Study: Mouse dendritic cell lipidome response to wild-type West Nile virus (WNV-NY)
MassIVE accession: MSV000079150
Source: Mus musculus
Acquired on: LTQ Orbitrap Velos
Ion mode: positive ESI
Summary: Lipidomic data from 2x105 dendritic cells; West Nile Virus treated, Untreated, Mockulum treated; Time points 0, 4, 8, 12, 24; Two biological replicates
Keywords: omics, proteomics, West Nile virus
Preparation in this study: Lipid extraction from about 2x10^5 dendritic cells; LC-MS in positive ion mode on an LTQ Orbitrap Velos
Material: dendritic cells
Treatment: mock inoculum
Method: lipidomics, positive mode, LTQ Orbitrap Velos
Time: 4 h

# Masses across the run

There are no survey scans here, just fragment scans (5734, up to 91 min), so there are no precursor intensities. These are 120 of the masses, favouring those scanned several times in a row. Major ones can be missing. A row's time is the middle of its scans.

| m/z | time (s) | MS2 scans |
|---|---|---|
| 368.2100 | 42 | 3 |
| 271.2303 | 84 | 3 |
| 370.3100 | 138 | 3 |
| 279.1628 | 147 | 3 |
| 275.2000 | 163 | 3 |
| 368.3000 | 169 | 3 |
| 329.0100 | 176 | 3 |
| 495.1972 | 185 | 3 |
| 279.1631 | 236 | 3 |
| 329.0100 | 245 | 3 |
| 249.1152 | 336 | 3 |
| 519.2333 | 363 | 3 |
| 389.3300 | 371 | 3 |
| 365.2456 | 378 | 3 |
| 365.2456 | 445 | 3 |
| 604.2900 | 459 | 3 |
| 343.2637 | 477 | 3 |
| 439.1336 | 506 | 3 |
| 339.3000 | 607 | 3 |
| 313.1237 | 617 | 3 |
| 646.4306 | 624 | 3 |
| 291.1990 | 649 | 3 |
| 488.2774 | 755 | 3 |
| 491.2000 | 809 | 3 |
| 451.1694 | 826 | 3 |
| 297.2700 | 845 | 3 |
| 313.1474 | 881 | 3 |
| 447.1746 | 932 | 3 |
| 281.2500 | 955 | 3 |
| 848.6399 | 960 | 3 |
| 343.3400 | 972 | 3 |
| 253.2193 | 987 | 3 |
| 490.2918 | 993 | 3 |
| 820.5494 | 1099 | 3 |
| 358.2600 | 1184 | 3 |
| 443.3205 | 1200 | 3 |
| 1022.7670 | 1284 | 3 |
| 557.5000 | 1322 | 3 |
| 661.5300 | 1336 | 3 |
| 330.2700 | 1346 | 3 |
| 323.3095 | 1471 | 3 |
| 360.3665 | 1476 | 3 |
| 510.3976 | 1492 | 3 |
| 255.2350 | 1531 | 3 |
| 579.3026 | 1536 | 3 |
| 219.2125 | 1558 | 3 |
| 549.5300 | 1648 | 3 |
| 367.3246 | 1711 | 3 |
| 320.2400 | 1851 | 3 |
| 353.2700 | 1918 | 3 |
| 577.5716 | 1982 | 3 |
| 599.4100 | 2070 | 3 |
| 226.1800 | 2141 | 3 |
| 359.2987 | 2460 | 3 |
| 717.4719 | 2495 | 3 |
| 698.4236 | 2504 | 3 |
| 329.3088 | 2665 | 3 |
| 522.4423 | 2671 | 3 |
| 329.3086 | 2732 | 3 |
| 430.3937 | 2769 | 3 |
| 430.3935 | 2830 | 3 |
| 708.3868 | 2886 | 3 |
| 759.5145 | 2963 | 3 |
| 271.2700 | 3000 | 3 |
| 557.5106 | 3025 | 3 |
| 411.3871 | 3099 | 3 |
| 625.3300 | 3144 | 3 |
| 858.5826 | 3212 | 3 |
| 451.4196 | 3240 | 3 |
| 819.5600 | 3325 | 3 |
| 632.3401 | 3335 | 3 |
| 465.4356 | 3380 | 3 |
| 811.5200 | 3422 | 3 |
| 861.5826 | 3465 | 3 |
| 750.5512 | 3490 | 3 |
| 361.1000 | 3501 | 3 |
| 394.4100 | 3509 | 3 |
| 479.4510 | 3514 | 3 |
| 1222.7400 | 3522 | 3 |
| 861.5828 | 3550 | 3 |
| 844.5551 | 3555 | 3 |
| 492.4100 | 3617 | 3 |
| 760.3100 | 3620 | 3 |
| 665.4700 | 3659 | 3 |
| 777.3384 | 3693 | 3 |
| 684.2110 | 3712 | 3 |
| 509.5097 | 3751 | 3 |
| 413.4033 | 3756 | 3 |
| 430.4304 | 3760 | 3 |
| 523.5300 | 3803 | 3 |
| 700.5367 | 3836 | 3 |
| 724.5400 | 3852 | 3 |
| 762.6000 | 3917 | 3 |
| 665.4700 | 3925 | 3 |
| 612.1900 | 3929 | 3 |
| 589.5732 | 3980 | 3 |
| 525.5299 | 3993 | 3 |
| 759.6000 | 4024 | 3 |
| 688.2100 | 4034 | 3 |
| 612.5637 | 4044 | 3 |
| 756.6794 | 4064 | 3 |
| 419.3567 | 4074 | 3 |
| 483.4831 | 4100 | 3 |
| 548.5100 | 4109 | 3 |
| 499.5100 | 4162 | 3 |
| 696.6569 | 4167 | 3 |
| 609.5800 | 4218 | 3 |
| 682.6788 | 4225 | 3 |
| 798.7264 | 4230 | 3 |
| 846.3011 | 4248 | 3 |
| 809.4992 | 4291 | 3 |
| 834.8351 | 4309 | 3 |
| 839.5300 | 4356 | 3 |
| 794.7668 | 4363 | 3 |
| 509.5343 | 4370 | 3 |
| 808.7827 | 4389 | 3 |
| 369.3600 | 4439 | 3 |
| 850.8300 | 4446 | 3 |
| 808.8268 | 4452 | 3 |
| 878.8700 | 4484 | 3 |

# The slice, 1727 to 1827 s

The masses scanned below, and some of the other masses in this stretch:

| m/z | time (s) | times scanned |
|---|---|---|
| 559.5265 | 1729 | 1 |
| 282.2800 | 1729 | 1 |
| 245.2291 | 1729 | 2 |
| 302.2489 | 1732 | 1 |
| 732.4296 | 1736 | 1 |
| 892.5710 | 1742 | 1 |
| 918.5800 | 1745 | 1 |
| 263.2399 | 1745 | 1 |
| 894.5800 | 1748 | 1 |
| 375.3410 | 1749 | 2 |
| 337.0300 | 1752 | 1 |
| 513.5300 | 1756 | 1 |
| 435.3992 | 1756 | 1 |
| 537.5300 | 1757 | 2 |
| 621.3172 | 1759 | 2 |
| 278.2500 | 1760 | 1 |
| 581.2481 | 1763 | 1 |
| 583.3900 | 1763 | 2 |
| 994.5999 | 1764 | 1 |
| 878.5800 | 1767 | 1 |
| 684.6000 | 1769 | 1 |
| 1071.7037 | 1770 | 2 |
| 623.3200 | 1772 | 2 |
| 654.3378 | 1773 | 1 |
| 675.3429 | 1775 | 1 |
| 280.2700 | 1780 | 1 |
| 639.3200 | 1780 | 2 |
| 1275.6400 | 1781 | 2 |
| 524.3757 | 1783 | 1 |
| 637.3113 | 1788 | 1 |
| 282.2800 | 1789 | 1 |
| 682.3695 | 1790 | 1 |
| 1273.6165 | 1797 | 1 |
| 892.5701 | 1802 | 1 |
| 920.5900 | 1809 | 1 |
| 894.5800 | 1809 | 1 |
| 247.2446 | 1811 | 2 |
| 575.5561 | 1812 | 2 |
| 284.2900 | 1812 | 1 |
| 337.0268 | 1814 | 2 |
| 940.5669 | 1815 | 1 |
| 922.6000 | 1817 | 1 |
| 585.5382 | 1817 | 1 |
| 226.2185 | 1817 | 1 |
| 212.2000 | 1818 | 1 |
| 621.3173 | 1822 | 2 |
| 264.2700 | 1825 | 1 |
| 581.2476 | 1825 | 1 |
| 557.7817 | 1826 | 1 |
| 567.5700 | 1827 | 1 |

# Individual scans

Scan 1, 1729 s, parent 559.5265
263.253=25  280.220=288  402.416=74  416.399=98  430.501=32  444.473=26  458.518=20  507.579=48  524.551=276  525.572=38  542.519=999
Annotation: Best ion formula, uncertain: C36H67N2O2+. This scan alone may not settle the call.
Annotated peaks: 542.519: C36H66N2O+•; 402.416: C28H52N+; 280.220: C21H28+•

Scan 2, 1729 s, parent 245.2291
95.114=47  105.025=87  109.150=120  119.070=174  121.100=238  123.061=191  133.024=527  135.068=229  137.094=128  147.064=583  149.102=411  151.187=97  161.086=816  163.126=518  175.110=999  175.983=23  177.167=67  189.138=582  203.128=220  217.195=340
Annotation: Best ion formula, uncertain: C18H29+. This scan alone may not settle the call. Some main peaks are unassigned, so the spectrum may be mixed.

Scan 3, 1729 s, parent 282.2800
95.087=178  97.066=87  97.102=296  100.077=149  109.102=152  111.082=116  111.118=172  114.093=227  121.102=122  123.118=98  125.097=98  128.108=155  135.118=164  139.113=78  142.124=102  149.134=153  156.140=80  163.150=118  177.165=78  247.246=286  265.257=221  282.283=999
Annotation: Tentatively the lipid FA 18:1 amide (C18H35NO, [M+H]+).
Annotated peaks: 282.283: precursor; 265.257: C18H33O+; 247.246: C18H31+; 156.140: C9H18NO+; 149.134: C11H17+; 142.124: C8H16NO+; 139.113: C9H15O+; 135.118: C10H15+; 128.108: C7H14NO+; 125.097: C8H13O+; 123.118: C9H15+; 121.102: C9H13+; 114.093: C6H12NO+; 111.118: C8H15+; 111.082: C7H11O+; 109.102: C8H13+; 100.077: C5H10NO+; 97.102: C7H13+; 97.066: C6H9O+; 95.087: C7H11+

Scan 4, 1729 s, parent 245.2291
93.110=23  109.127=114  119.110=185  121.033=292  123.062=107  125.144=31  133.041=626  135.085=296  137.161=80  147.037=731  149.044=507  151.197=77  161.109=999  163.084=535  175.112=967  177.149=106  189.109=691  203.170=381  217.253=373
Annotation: Best ion formula, uncertain: C18H29+. This scan alone may not settle the call. Some main peaks are unassigned, so the spectrum may be mixed.

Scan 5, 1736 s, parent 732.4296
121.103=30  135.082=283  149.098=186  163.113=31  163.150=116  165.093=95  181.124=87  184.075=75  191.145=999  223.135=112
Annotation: Best ion formula, uncertain: C42H58N3O8+.
Annotated peaks: 223.135: C13H19O3+; 191.145: C13H19O+; 181.124: C11H17O2+; 165.093: C10H13O2+; 163.150: C12H19+; 149.098: C10H13O+; 135.082: C9H11O+

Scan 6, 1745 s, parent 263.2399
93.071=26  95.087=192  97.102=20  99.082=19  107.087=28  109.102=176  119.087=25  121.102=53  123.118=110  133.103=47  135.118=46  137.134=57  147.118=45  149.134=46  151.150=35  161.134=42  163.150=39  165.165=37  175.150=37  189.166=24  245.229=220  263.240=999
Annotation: The ion is C18H31O+. Class: Fatty Acyls.
Annotated peaks: 263.240: precursor; 245.229: C18H29+; 189.166: C14H21+; 175.150: C13H19+; 165.165: C12H21+; 163.150: C12H19+; 161.134: C12H17+; 151.150: C11H19+; 149.134: C11H17+; 147.118: C11H15+; 137.134: C10H17+; 135.118: C10H15+; 133.103: C10H13+; 123.118: C9H15+; 121.102: C9H13+; 119.087: C9H11+; 109.102: C8H13+; 107.087: C8H11+; 99.082: C6H11O+; 97.102: C7H13+; 95.087: C7H11+; 93.071: C7H9+

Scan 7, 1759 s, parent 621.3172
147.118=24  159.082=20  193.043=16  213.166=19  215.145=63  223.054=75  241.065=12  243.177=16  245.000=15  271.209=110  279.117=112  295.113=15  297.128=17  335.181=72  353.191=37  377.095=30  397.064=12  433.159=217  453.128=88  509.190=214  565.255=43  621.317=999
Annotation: Ion C33H51O7P2+, likely [M+H]+ of C33H50O7P2; structure open. Class: Benzene and substituted derivatives.
Annotated peaks: 621.317: precursor; 565.255: C29H43O7P2+; 509.190: C25H35O7P2+; 453.128: C21H27O7P2+; 433.159: C19H31O7P2+; 397.064: C17H19O7P2+; 377.095: C15H23O7P2+; 353.191: C19H30O4P+; 297.128: C15H22O4P+; 295.113: C15H20O4P+; 279.117: C15H20O3P+; 271.209: C19H27O+; 245.000: C5H11O7P2+; 243.177: C17H23O+; 241.065: C11H14O4P+; 223.054: C11H12O3P+; 215.145: C15H19O+; 213.166: C16H21+; 159.082: C11H11O+; 147.118: C11H15+

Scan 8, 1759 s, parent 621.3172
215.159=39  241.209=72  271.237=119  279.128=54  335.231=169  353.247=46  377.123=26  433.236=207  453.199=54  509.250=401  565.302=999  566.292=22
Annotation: The ion is C33H51O7P2+. This scan alone may not settle the call.

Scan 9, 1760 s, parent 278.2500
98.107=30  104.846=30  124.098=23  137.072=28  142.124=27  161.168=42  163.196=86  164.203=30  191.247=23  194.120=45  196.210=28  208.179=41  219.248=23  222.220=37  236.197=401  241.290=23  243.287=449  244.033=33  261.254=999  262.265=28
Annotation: Best ion formula, uncertain: C16H33NNaO+. This ion alone may not settle the call. Some main peaks are unassigned, so the spectrum may be mixed.

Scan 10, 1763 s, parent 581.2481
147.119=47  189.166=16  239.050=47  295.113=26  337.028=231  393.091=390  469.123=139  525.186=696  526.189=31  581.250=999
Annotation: Losses from the precursor: C4H8 to 525.186. By mass alone: 147.119 C11H15+. No formula scored well. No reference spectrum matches.

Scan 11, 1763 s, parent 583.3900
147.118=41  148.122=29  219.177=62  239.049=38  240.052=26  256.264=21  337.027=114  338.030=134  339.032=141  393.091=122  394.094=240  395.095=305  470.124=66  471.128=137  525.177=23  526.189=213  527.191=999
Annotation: Best ion formula, uncertain: C33H51N4O5+. This ion alone may not settle the call. Some main peaks are unassigned, so the spectrum may be mixed.

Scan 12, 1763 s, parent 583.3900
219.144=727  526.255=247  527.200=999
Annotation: Best ion formula, uncertain: C33H51N4O5+. This ion alone may not settle the call. Some main peaks are unassigned, so the spectrum may be mixed.

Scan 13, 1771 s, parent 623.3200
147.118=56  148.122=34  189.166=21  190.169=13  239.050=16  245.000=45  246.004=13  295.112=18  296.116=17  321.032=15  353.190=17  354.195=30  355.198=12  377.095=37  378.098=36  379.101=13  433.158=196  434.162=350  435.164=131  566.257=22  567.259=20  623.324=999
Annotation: Best ion formula, uncertain: C33H51O7P2+. What was isolated is the M+2 isotope of that ion.

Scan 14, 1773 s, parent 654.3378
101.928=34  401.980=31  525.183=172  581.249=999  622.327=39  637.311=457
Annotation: Best ion formula, uncertain: C33H54NO8P2+.
Annotated peaks: 637.311: C33H51O8P2+; 581.249: C29H43O8P2+; 525.183: C25H35O8P2+
Chance of each structure for C33H50O8P2 [M+NH4]+: 0.17 CC(C)(C)c1ccc(OP2(=O)OCC3(CO2)COP(=O)(Oc2ccc(C(C)(C)C)cc2C(C)(C)C)OC3)c(C(C)(C)C)c1; 0.83 none of these

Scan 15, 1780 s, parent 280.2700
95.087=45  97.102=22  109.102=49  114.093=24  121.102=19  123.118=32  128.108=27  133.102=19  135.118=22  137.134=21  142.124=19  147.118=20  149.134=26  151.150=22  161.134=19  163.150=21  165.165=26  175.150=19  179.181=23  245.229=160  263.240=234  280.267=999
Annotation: No formula scored well. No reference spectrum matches.

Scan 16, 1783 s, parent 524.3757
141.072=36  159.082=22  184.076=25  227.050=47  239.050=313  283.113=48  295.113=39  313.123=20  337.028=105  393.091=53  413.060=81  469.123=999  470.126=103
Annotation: The ion is C26H55NO7P+. Some main peaks are unassigned, so the spectrum may be mixed.

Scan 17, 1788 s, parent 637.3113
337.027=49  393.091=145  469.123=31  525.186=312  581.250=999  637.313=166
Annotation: Losses from the precursor: C4H8 to 581.250. Ranked ion formulas (unconfirmed): C29H49O15+, score 0.56; C27H50NaO15+, score 0.20. The first would be C29H48O15 as [M+H]+. Under C29H49O15+: assigned ions: 581.250 C25H41O15+, 525.186 C21H33O15+, 393.091 C11H21O15+. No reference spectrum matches.

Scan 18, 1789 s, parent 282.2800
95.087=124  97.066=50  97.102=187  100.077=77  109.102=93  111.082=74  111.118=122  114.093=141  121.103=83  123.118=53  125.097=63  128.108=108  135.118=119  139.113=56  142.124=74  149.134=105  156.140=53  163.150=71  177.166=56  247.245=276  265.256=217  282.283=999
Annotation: Tentatively the lipid FA 18:1 amide (C18H35NO, [M+H]+).
Annotated peaks: 282.283: precursor; 265.256: C18H33O+; 247.245: C18H31+; 156.140: C9H18NO+; 149.134: C11H17+; 142.124: C8H16NO+; 139.113: C9H15O+; 135.118: C10H15+; 128.108: C7H14NO+; 125.097: C8H13O+; 123.118: C9H15+; 121.103: C9H13+; 114.093: C6H12NO+; 111.118: C8H15+; 111.082: C7H11O+; 109.102: C8H13+; 100.077: C5H10NO+; 97.102: C7H13+; 97.066: C6H9O+; 95.087: C7H11+

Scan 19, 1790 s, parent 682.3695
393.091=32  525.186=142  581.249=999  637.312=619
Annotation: Losses from the precursor: C2H7N to 637.312. Ranked ion formulas (unconfirmed): C31H56NO15+, score 0.48. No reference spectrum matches.

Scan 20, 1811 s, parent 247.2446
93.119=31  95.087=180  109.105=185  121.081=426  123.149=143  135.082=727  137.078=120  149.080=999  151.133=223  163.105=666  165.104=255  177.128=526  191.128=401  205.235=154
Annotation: The ion is C18H31+. This scan alone may not settle the call. Some main peaks are unassigned, so the spectrum may be mixed.

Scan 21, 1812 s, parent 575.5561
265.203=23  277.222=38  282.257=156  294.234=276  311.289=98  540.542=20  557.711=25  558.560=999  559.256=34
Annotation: The ion is C37H71N2O2+. This scan alone may not settle the call. Some main peaks are unassigned, so the spectrum may be mixed.

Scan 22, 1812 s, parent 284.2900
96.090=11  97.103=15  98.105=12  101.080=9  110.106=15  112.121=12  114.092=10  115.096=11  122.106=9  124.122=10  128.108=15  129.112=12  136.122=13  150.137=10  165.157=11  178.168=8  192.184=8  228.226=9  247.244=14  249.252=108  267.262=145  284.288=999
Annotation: No formula scored well. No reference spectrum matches.

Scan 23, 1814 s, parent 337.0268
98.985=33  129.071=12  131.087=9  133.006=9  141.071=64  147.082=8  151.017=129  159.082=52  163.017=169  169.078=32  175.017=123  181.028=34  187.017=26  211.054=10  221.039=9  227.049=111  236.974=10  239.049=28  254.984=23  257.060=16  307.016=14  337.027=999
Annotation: Reads as calcium adduct ion (CaC13H13O8+).

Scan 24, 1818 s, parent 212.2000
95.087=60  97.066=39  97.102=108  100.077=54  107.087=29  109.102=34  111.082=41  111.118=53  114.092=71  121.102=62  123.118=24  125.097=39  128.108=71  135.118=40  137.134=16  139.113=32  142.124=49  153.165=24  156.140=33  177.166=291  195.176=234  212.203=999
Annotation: Ion C13H26NO+, likely [M+H]+ of C13H25NO; structure open.
Annotated peaks: 212.203: precursor; 195.176: C13H23O+; 177.166: C13H21+; 156.140: C9H18NO+; 153.165: C11H21+; 142.124: C8H16NO+; 139.113: C9H15O+; 137.134: C10H17+; 135.118: C10H15+; 128.108: C7H14NO+; 125.097: C8H13O+; 123.118: C9H15+; 114.092: C6H12NO+; 111.118: C8H15+; 111.082: C7H11O+; 109.102: C8H13+; 107.087: C8H11+; 100.077: C5H10NO+; 97.102: C7H13+; 97.066: C6H9O+; 95.087: C7H11+

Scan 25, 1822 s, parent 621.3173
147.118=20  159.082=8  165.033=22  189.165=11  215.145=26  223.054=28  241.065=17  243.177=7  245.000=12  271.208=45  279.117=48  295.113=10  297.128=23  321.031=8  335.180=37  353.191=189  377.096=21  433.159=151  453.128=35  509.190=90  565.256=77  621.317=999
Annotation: Ion C33H51O7P2+, likely [M+H]+ of C33H50O7P2; structure open.
Annotated peaks: 621.317: precursor; 565.256: C29H43O7P2+; 509.190: C25H35O7P2+; 453.128: C21H27O7P2+; 433.159: C19H31O7P2+; 377.096: C15H23O7P2+; 353.191: C19H30O4P+; 297.128: C15H22O4P+; 295.113: C15H20O4P+; 279.117: C15H20O3P+; 271.208: C19H27O+; 245.000: C5H11O7P2+; 241.065: C11H14O4P+; 223.054: C11H12O3P+; 215.145: C15H19O+; 189.165: C14H21+; 165.033: C5H10O4P+; 159.082: C11H11O+; 147.118: C11H15+
Chance of each structure for C33H50O7P2 [M+H]+: 0.08 CC(C)(C)c1ccc(OP2(=O)OCC3(CO2)COP(=O)(c2ccc(C(C)(C)C)cc2C(C)(C)C)OC3)c(C(C)(C)C)c1 (in silico); 0.08 CC(C)(C)c1ccc(OP2OCC3(CO2)COP(=O)(Oc2ccc(C(C)(C)C)cc2C(C)(C)C)OC3)c(C(C)(C)C)c1; 0.84 none of these

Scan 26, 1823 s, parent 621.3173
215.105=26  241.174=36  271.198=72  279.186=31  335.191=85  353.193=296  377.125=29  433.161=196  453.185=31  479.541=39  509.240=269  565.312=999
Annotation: Best ion formula, uncertain: C33H51O7P2+. This scan alone may not settle the call.

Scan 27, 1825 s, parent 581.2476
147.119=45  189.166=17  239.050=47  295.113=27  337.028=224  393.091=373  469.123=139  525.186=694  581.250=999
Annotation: Losses from the precursor: C4H8 to 525.186. Ranked ion formulas (unconfirmed): C25H41O15+, score 0.67. The first would be C25H40O15 as [M+H]+. Under C25H41O15+: assigned ions: 525.186 C21H33O15+, 469.123 C17H25O15+, 393.091 C11H21O15+, 147.119 C11H15+. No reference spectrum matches.

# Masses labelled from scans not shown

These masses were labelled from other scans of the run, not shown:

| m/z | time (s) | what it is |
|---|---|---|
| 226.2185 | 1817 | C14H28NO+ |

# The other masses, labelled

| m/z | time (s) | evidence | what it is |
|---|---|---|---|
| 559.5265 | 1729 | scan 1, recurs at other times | tentatively C36H67N2O2+ (perhaps background, or a peak's tail) |
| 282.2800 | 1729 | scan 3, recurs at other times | tentatively FA 18:1 amide, C18H35NO [M+H]+, usually a lab contaminant (perhaps background, or a peak's tail) |
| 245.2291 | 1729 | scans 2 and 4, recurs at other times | tentatively C18H29+ (the spectrum may be mixed) (perhaps background, or a peak's tail) |
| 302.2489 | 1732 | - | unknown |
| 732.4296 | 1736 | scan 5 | tentatively C42H58N3O8+ |
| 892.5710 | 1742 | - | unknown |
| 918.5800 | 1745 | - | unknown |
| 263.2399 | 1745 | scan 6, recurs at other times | C18H31O+ (perhaps background, or a peak's tail) |
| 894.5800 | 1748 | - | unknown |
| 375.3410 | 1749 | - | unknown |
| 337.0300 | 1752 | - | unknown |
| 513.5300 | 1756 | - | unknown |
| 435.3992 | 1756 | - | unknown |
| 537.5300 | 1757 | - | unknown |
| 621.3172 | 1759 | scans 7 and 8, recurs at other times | probably C33H50O7P2 [M+H]+ (perhaps background, or a peak's tail) |
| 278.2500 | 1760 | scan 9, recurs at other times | tentatively C16H33NNaO+ (the spectrum may be mixed) (perhaps background, or a peak's tail) |
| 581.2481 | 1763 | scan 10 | unknown |
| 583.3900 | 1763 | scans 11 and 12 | tentatively C33H51N4O5+ (the spectrum may be mixed) |
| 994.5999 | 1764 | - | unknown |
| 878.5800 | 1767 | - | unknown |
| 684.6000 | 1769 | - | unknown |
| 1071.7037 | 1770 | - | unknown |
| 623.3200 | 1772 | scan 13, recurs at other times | perhaps an isotope peak of C33H51O7P2+ (perhaps background, or a peak's tail) |
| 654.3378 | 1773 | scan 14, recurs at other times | tentatively C33H54NO8P2+ (perhaps background, or a peak's tail) |
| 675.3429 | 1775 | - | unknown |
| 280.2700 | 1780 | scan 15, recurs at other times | unknown (perhaps background, or a peak's tail) |
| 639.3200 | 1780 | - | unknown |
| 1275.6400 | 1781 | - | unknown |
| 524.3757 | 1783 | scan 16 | probably C26H55NO7P+ (the spectrum may be mixed) |
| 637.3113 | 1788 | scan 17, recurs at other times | unknown (perhaps background, or a peak's tail) |
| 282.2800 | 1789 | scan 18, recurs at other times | tentatively FA 18:1 amide, C18H35NO [M+H]+, usually a lab contaminant (perhaps background, or a peak's tail) |
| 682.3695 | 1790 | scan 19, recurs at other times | unknown (perhaps background, or a peak's tail) |
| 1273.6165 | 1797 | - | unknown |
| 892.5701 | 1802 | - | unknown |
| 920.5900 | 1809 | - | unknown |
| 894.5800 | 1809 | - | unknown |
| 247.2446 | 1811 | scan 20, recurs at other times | probably C18H31+ (the spectrum may be mixed) (perhaps background, or a peak's tail) |
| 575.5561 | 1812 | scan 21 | probably C37H71N2O2+ (the spectrum may be mixed) |
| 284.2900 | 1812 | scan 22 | unknown |
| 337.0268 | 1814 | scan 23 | probably a calcium adduct ion |
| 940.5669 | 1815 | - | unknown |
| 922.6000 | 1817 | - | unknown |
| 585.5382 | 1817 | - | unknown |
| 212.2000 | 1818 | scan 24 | probably C13H25NO [M+H]+ |
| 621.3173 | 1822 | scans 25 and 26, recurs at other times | probably C33H50O7P2 [M+H]+ (perhaps background, or a peak's tail) |
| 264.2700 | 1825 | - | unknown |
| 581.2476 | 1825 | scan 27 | unknown |
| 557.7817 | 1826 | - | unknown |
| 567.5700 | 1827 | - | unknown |